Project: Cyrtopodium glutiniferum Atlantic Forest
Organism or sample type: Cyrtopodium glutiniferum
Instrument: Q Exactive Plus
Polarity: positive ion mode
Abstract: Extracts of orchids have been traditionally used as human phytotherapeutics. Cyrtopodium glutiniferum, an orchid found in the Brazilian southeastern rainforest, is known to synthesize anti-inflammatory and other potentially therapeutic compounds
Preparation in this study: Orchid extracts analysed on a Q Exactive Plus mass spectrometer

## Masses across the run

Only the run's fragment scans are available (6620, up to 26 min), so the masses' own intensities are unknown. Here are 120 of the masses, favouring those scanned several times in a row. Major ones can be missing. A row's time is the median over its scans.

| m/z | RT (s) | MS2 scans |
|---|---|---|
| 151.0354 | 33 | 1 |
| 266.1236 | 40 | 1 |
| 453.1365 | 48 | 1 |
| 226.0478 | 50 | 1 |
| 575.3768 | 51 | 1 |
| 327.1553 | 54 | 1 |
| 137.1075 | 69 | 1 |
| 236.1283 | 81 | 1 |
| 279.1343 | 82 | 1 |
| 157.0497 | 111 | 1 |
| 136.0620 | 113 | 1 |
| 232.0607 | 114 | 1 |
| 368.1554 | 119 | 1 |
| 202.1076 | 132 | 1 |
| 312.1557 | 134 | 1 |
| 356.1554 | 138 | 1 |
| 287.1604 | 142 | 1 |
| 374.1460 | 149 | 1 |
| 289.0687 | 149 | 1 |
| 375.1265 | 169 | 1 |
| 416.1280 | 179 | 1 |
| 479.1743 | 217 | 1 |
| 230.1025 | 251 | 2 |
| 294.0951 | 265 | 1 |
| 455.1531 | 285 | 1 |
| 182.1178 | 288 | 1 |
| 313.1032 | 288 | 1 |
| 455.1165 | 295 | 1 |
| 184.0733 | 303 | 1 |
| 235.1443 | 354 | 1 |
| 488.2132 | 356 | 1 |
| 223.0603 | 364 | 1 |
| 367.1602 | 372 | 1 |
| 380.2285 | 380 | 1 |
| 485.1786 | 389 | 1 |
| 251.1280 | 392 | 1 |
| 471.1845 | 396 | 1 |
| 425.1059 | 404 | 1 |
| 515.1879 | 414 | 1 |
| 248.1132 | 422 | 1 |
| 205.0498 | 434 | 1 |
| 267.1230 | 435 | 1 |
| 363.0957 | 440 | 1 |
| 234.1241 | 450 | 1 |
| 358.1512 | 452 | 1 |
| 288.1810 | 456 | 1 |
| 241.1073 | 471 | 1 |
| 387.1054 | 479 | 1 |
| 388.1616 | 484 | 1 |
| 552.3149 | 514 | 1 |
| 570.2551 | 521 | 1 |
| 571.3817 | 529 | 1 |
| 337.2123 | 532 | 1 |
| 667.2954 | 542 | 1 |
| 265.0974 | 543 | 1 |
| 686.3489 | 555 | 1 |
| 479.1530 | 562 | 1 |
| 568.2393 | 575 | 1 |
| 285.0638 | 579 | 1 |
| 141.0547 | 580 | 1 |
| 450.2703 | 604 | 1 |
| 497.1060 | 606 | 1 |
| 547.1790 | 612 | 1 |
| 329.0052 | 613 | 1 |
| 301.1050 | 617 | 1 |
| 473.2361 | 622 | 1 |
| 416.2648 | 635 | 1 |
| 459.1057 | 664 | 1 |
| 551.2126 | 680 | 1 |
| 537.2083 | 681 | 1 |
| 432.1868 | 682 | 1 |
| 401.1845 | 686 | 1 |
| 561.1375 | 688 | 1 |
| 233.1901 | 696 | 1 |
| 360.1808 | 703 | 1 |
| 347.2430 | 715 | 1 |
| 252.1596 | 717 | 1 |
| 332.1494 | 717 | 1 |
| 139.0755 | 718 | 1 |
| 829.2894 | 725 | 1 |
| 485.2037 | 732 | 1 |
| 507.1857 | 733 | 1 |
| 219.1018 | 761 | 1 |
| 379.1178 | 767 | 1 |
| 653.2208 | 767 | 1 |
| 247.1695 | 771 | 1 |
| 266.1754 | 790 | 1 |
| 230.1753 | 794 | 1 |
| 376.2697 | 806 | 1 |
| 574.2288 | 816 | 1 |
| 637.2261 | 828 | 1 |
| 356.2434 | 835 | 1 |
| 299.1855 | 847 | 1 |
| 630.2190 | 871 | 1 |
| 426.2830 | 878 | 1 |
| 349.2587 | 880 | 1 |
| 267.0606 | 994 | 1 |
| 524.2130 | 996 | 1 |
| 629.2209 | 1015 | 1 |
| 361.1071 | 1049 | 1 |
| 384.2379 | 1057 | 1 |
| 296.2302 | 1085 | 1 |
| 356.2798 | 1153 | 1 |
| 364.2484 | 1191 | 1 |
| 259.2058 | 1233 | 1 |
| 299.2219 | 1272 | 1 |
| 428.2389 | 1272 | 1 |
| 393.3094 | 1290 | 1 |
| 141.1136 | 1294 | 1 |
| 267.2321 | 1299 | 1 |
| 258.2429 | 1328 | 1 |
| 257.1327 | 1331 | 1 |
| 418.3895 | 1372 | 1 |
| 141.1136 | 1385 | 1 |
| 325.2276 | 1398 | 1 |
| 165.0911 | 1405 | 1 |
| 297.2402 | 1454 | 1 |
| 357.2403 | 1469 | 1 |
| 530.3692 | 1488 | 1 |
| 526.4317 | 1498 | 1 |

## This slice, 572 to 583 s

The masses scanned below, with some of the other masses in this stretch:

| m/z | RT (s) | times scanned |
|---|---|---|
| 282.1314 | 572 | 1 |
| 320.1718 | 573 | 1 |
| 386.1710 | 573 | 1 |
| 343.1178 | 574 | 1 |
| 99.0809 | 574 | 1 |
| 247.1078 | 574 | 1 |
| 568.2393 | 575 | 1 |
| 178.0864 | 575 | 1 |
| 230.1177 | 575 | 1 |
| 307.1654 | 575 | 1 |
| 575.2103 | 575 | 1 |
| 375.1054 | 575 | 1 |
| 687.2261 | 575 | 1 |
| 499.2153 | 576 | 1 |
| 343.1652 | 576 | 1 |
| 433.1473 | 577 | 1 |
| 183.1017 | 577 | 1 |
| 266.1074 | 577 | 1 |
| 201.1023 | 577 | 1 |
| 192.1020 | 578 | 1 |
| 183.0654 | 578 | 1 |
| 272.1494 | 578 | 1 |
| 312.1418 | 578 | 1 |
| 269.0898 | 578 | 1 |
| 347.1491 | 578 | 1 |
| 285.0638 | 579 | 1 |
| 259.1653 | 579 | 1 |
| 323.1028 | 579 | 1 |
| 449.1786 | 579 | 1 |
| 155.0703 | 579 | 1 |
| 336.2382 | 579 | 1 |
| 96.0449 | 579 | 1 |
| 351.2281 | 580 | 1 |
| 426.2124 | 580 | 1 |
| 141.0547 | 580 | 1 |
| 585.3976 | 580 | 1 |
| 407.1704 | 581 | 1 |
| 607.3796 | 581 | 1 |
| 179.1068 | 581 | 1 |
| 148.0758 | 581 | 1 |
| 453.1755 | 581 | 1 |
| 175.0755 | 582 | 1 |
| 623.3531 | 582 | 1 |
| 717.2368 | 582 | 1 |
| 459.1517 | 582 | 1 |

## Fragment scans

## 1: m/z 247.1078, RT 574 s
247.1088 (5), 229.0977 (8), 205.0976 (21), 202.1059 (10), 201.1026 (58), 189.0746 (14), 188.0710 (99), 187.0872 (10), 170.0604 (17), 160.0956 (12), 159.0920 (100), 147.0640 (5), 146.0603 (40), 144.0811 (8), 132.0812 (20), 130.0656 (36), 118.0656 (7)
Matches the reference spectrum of N-Acetyltryptophan. Formula C13H14N2O3, ion [M+H]+, structure CC(=O)NC(Cc1c[nH]c2ccccc12)C(=O)O.
Peak assignments: m/z 247.1088 C13H15N2O3+ precursor; m/z 229.0977 C13H13N2O2+; m/z 205.0976 C11H13N2O2+; m/z 201.1026 C12H13N2O+; m/z 188.0710 C11H10NO2+ (piece *C(Cc1c[nH]c2ccccc12)C(=O)O); m/z 187.0872 C11H11N2O+; m/z 170.0604 C11H8NO+; m/z 159.0920 C10H11N2+ tryptophan immonium; m/z 146.0603 C9H8NO+; m/z 144.0811 C10H10N+; m/z 132.0812 C9H10N+ (piece *Cc1c[nH]c2ccccc12); m/z 130.0656 C9H8N+ indolylmethyl (quinolinium); m/z 118.0656 C8H8N+ (piece *c1c[nH]c2ccccc12)

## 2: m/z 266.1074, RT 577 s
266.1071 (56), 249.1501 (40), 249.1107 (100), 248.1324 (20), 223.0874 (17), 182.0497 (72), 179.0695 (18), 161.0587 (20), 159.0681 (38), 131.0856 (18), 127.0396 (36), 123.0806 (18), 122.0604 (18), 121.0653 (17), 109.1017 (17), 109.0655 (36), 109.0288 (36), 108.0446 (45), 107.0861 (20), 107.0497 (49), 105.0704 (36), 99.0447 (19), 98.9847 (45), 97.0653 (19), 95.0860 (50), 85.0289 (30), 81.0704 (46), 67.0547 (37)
Ion formula probably C11H16N5OS+. The call may need more than this one scan. Estimated probability 0.72.
Peak assignments: m/z 266.1071 C11H16N5OS+ precursor; m/z 182.0497 C6H8N5S+; m/z 161.0587 C8H7N3O+•; m/z 159.0681 C8H7N4+; m/z 123.0806 C8H11O+; m/z 122.0604 C7H8NO+; m/z 121.0653 C8H9O+; m/z 109.1017 C8H13+; m/z 109.0655 C7H9O+; m/z 108.0446 C6H6NO+; m/z 107.0861 C8H11+; m/z 107.0497 C7H7O+; m/z 105.0704 C8H9+; m/z 97.0653 C6H9O+; m/z 95.0860 C7H11+; m/z 81.0704 C6H9+; m/z 67.0547 C5H7+

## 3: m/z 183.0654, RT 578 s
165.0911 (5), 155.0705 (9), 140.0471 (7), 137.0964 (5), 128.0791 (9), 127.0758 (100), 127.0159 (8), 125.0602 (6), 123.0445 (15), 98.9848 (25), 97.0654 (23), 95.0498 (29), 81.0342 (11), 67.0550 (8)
Likely formula C9H10O4 ([M+H]+, ion C9H11O4+). Estimated probability 0.81.
Peak assignments: m/z 155.0705 C8H11O3+; m/z 127.0758 C7H11O2+; m/z 125.0602 C7H9O2+; m/z 123.0445 C7H7O2+; m/z 97.0654 C6H9O+; m/z 95.0498 C6H7O+; m/z 81.0342 C5H5O+; m/z 67.0550 C5H7+

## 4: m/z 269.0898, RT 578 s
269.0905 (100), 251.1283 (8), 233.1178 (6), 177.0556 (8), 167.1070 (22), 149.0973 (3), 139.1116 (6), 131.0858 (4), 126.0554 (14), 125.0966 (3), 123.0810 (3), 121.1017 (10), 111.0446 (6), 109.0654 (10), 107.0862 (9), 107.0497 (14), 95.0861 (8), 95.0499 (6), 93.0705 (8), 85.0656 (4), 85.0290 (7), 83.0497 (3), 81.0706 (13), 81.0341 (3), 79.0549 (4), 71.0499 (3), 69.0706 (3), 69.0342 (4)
Comes out with scan 1, and the two masses fit one molecule, C13H14N2O3, as [M+H]+ there and [M+Na]+ here. That would make the ion C13H14N2NaO3+.
Peak assignments: m/z 269.0905 C13H14N2NaO3+ precursor; m/z 177.0556 C10H9O3+; m/z 149.0973 C10H13O+; m/z 131.0858 C10H11+; m/z 126.0554 C6H8NO2+; m/z 123.0810 C8H11O+; m/z 121.1017 C9H13+; m/z 111.0446 C6H7O2+; m/z 109.0654 C7H9O+; m/z 107.0862 C8H11+; m/z 107.0497 C7H7O+; m/z 95.0861 C7H11+; m/z 95.0499 C6H7O+; m/z 93.0705 C7H9+; m/z 85.0656 C5H9O+; m/z 85.0290 C4H5O2+; m/z 83.0497 C5H7O+; m/z 81.0706 C6H9+; m/z 81.0341 C5H5O+; m/z 79.0549 C6H7+; m/z 71.0499 C4H7O+; m/z 69.0706 C5H9+; m/z 69.0342 C4H5O+

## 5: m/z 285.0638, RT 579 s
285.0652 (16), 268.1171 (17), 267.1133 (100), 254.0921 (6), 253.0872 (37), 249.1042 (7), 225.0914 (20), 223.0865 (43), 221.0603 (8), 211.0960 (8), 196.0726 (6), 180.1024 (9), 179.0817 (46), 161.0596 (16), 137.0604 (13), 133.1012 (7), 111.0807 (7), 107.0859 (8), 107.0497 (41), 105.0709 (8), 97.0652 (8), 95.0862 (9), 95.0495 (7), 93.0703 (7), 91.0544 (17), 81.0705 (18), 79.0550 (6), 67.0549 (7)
Comes out with scan 1, and the two masses fit one molecule, C13H14N2O3, as [M+H]+ there and [M+K]+ here. The ion is then C13H14KN2O3+.

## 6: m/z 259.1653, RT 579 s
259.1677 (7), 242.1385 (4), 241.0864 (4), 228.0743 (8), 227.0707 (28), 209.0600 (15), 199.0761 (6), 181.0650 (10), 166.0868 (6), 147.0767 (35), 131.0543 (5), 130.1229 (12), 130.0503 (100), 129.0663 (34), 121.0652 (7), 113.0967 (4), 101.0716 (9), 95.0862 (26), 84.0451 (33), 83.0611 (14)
[M+H]+ of C12H22N2O4; a weak lead is 4-methylhexanoylglutamine, CCC(C)CCC(=O)NC(CCC(N)=O)C(=O)O or something close to it. Estimated probability 0.52. Class: Carboxylic acids and derivatives.
Peak assignments: m/z 259.1677 C12H23N2O4+ precursor; m/z 166.0868 C9H12NO2+; m/z 147.0767 C5H11N2O3+; m/z 130.1229 C7H16NO+; m/z 130.0503 C5H8NO3+; m/z 129.0663 C5H9N2O2+; m/z 121.0652 C8H9O+; m/z 113.0967 C7H13O+; m/z 101.0716 C4H9N2O+; m/z 95.0862 C7H11+; m/z 84.0451 C4H6NO+; m/z 83.0611 C4H7N2+

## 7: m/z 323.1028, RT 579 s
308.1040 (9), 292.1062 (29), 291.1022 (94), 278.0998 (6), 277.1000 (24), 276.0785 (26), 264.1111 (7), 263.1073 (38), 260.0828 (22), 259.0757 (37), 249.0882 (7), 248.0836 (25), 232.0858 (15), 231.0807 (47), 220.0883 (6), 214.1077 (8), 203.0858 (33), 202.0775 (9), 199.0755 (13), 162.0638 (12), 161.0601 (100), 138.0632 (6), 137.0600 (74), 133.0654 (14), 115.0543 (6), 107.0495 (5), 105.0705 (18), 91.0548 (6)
Likely formula C18H14N2O4 ([M+H]+, ion C18H15N2O4+). This scan alone may not settle the call. Estimated probability 0.76.
Peak assignments: m/z 248.0836 C17H12O2+•; m/z 231.0807 C17H11O+; m/z 203.0858 C16H11+; m/z 199.0755 C13H11O2+; m/z 161.0601 C10H9O2+; m/z 137.0600 C8H9O2+; m/z 133.0654 C9H9O+; m/z 115.0543 C9H7+; m/z 107.0495 C7H7O+; m/z 105.0705 C8H9+; m/z 91.0548 C7H7+

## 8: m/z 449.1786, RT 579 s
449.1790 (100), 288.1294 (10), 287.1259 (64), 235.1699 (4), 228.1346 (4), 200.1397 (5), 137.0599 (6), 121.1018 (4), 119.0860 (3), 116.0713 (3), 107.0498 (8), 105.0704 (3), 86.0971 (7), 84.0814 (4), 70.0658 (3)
Losses from the precursor: C6H10O5 to 287.1259. Fragments with one fitting formula: 121.1018 C9H13+, 107.0498 C7H7O+, 86.0971 C5H12N+, 84.0814 C5H10N+.

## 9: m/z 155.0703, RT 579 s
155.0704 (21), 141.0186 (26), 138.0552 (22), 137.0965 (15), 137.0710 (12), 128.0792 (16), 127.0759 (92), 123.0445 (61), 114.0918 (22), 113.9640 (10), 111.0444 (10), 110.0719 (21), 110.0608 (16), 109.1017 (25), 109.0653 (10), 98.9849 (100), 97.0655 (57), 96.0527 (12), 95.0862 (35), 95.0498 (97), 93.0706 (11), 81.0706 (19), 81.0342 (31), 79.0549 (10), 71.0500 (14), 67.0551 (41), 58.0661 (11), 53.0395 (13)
Composition C8H11O3+; not identified further. Estimated probability 1.00.
Peak assignments: m/z 155.0704 C8H11O3+ precursor; m/z 127.0759 C7H11O2+; m/z 123.0445 C7H7O2+; m/z 111.0444 C6H7O2+; m/z 109.0653 C7H9O+; m/z 97.0655 C6H9O+; m/z 95.0498 C6H7O+; m/z 93.0706 C7H9+; m/z 81.0706 C6H9+; m/z 81.0342 C5H5O+; m/z 79.0549 C6H7+; m/z 71.0500 C4H7O+; m/z 67.0551 C5H7+; m/z 53.0395 C4H5+

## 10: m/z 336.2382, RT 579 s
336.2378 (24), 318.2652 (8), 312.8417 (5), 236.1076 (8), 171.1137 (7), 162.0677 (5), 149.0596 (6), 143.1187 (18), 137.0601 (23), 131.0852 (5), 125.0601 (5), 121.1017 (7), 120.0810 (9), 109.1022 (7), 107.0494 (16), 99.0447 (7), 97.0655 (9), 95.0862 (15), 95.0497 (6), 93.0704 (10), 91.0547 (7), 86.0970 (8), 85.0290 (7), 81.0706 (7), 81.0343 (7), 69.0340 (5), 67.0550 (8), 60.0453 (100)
Likely formula C16H33NO6 ([M+H]+, ion C16H34NO6+). Estimated probability 0.87.
Peak assignments: m/z 336.2378 C16H34NO6+ precursor; m/z 149.0596 C9H9O2+; m/z 137.0601 C8H9O2+; m/z 131.0852 C10H11+; m/z 125.0601 C7H9O2+; m/z 121.1017 C9H13+; m/z 120.0810 C8H10N+; m/z 109.1022 C8H13+; m/z 107.0494 C7H7O+; m/z 99.0447 C5H7O2+; m/z 97.0655 C6H9O+; m/z 95.0862 C7H11+; m/z 95.0497 C6H7O+; m/z 93.0704 C7H9+; m/z 91.0547 C7H7+; m/z 86.0970 C5H12N+; m/z 85.0290 C4H5O2+; m/z 81.0706 C6H9+; m/z 81.0343 C5H5O+; m/z 69.0340 C4H5O+; m/z 67.0550 C5H7+; m/z 60.0453 C2H6NO+

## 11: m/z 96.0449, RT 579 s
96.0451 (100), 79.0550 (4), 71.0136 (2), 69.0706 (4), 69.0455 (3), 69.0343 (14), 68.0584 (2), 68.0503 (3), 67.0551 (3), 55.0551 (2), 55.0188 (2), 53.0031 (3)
Ion formula probably C5H6NO+. Estimated probability 0.57.
Peak assignments: m/z 96.0451 C5H6NO+ precursor; m/z 69.0343 C4H5O+; m/z 68.0503 C4H6N+; m/z 55.0188 C3H3O+; m/z 53.0031 C3HO+

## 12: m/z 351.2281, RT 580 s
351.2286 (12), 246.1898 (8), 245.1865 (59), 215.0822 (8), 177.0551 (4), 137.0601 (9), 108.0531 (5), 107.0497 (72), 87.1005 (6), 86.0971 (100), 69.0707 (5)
Likely formula C19H30N2O4 ([M+H]+, ion C19H31N2O4+). Estimated probability 0.99. Class: Carboxylic acids and derivatives.
Peak assignments: m/z 351.2286 C19H31N2O4+ precursor; m/z 245.1865 C12H25N2O3+; m/z 177.0551 C10H9O3+; m/z 137.0601 C8H9O2+; m/z 107.0497 C7H7O+; m/z 86.0971 C5H12N+; m/z 69.0707 C5H9+

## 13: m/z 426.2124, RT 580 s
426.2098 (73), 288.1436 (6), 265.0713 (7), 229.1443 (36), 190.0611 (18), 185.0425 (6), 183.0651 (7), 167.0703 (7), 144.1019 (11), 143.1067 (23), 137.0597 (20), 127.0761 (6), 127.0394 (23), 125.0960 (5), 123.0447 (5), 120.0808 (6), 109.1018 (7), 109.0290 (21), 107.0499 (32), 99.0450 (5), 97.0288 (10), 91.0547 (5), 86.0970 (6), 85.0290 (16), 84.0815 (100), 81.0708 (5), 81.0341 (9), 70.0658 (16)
Fragments with one fitting formula: 127.0761 C7H11O2+, 127.0394 C6H7O3+, 123.0447 C7H7O2+, 120.0808 C8H10N+, 109.1018 C8H13+, 109.0290 C6H5O2+, 107.0499 C7H7O+, 97.0288 C5H5O2+, 91.0547 C7H7+, 86.0970 C5H12N+, 85.0290 C4H5O2+, 84.0815 C5H10N+, 81.0341 C5H5O+, 70.0658 C4H8N+. Commonly read as 84.0815 (lysine or pipecolate immonium), 70.0658 (proline immonium), though other structures fit.

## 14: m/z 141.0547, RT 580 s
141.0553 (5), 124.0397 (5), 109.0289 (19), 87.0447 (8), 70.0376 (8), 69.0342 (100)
Composition C7H9O3+; not identified further. Possibly formed in the source. Estimated probability 0.98.
Peak assignments: m/z 141.0553 C7H9O3+ precursor; m/z 109.0289 C6H5O2+; m/z 87.0447 C4H7O2+; m/z 69.0342 C4H5O+

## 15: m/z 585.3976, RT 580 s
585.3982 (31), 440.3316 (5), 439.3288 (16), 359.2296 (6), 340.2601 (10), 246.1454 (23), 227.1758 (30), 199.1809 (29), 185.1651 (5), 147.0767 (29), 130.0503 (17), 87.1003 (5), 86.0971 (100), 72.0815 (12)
Likely formula C28H52N6O7 ([M+H]+, ion C28H53N6O7+). Estimated probability 1.00. Class: Carboxylic acids and derivatives.
Peak assignments: m/z 585.3982 C28H53N6O7+ precursor; m/z 439.3288 C23H43N4O4+; m/z 359.2296 C16H31N4O5+; m/z 340.2601 C18H34N3O3+; m/z 246.1454 C10H20N3O4+; m/z 227.1758 C12H23N2O2+; m/z 199.1809 C11H23N2O+; m/z 185.1651 C10H21N2O+; m/z 147.0767 C5H11N2O3+; m/z 130.0503 C5H8NO3+; m/z 86.0971 C5H12N+; m/z 72.0815 C4H10N+

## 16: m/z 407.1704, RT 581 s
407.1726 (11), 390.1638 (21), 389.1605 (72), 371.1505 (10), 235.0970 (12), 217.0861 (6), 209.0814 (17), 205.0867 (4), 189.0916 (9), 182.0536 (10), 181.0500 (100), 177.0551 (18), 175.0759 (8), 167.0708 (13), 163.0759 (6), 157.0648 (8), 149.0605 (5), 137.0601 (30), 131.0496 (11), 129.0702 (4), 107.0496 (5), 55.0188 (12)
Likely formula C21H26O8 ([M+H]+, ion C21H27O8+). Estimated probability 1.00. Class: Dibenzylbutane lignans.
Candidates for C21H26O8 [M+H]+, with the chance of each: COc1cc(CC(CO)C(CO)C(=O)c2cc(OC)c(O)c(OC)c2)ccc1O (in silico), p=0.18; other, p=0.82
Peak assignments: m/z 407.1726 C21H27O8+ precursor; m/z 389.1605 C21H25O7+; m/z 371.1505 C21H23O6+; m/z 235.0970 C13H15O4+; m/z 217.0861 C13H13O3+; m/z 209.0814 C11H13O4+; m/z 205.0867 C12H13O3+; m/z 189.0916 C12H13O2+; m/z 181.0500 C9H9O4+; m/z 177.0551 C10H9O3+; m/z 175.0759 C11H11O2+; m/z 167.0708 C9H11O3+; m/z 163.0759 C10H11O2+; m/z 157.0648 C11H9O+; m/z 149.0605 C9H9O2+; m/z 137.0601 C8H9O2+; m/z 131.0496 C9H7O+; m/z 129.0702 C10H9+; m/z 107.0496 C7H7O+; m/z 55.0188 C3H3O+

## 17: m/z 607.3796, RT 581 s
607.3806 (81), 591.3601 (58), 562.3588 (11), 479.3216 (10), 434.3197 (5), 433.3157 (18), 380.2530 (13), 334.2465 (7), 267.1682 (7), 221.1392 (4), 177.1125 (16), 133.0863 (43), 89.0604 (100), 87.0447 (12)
Elutes with scan 15, and the two masses fit one molecule, C28H52N6O7, as [M+H]+ there and [M+Na]+ here. The ion is then C28H52N6NaO7+.
Peak assignments: m/z 607.3806 C28H52N6NaO7+ precursor; m/z 562.3588 C27H49N5NaO6+; m/z 334.2465 C14H32N5O4+; m/z 87.0447 C4H7O2+

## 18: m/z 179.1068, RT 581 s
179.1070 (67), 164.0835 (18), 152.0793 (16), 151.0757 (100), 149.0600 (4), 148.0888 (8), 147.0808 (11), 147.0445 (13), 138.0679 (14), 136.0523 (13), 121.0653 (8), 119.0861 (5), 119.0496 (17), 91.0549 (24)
Likely formula C11H14O2 ([M+H]+, ion C11H15O2+). Estimated probability 0.74.
Candidates for C11H14O2 [M+H]+, with the chance of each: Methyl isoeugenol, CC=Cc1ccc(OC)c(OC)c1, p=0.28; other, p=0.72
Peak assignments: m/z 179.1070 C11H15O2+ precursor; m/z 164.0835 C10H12O2+•; m/z 151.0757 C9H11O2+; m/z 149.0600 C9H9O2+; m/z 147.0808 C10H11O+; m/z 138.0679 C8H10O2+•; m/z 136.0523 C8H8O2+•; m/z 121.0653 C8H9O+; m/z 119.0861 C9H11+; m/z 119.0496 C8H7O+; m/z 91.0549 C7H7+

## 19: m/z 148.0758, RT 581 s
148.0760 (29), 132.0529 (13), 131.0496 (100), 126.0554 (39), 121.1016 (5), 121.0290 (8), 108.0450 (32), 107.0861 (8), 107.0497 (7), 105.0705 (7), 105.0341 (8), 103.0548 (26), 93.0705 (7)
Composition C9H10NO+; not identified further. Estimated probability 0.97.
Candidates for C9H11NO2 [M+H-H2O]+, with the chance of each: 2-ethoxybenzamide, CCOc1ccccc1C(N)=O, p=0.21; other, p=0.79
Peak assignments: m/z 148.0760 C9H10NO+ precursor; m/z 131.0496 C9H7O+; m/z 108.0450 C6H6NO+; m/z 107.0497 C7H7O+; m/z 105.0705 C8H9+; m/z 105.0341 C7H5O+; m/z 103.0548 C8H7+; m/z 93.0705 C7H9+

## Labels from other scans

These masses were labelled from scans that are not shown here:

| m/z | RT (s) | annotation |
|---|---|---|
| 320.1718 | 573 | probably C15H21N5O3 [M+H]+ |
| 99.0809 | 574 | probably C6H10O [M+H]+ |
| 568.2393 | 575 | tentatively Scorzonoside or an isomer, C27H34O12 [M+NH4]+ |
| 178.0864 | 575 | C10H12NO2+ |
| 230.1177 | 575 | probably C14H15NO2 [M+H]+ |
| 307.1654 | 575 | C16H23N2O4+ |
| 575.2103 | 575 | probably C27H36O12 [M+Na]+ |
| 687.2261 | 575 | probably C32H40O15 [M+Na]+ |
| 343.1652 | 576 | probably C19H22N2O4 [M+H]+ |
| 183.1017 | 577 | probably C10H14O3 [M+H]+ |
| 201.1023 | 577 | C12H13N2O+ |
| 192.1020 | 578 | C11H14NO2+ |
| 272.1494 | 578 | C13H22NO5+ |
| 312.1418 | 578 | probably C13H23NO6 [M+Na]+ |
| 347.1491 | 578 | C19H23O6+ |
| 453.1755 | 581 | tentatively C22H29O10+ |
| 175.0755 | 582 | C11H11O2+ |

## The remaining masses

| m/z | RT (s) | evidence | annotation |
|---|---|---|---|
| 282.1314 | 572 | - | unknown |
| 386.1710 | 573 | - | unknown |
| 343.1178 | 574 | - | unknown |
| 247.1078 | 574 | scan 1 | putatively N-Acetyltryptophan, C13H14N2O3 [M+H]+ |
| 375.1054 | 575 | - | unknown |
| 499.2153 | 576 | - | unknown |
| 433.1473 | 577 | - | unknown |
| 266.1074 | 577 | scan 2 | tentatively C11H16N5OS+ |
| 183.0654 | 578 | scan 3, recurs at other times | probably C9H10O4 [M+H]+ (perhaps background, or a peak's tail) |
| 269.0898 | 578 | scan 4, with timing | probably [M+Na]+ of the molecule that gives 247.1078 (putatively N-Acetyltryptophan) |
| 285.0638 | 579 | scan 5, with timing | probably [M+K]+ of the molecule that gives 247.1078 (putatively N-Acetyltryptophan) |
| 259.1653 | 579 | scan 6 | tentatively 4-methylhexanoylglutamine or an isomer, C12H22N2O4 [M+H]+ |
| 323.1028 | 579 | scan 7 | probably C18H14N2O4 [M+H]+ |
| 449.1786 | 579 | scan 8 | unknown |
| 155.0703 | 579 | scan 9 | C8H11O3+ |
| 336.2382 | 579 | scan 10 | probably C16H33NO6 [M+H]+ |
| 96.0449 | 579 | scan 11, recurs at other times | tentatively C5H6NO+ (perhaps background, or a peak's tail) |
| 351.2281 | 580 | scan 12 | probably C19H30N2O4 [M+H]+ |
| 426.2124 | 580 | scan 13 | unknown |
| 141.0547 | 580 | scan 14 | C7H9O3+ |
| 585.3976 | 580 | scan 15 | probably C28H52N6O7 [M+H]+ |
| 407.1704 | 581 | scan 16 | probably C21H26O8 [M+H]+ |
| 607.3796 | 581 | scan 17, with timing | probably [M+Na]+ of the molecule that gives 585.3976 (C28H52N6O7) |
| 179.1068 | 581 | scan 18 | probably C11H14O2 [M+H]+ |
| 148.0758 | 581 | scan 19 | C9H10NO+ |
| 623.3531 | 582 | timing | probably [M+K]+ of the molecule that gives 585.3976 (C28H52N6O7) |
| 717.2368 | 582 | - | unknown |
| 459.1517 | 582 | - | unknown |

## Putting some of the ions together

- At 574 s, 3 masses probably come from one molecule, putatively N-Acetyltryptophan (C13H14N2O3): 247.1078 [M+H]+, 269.0898 [M+Na]+ and 285.0638 [M+K]+.
- At 580 s, 3 masses probably come from one molecule, C28H52N6O7: 585.3976 [M+H]+, 607.3796 [M+Na]+ and 623.3531 [M+K]+.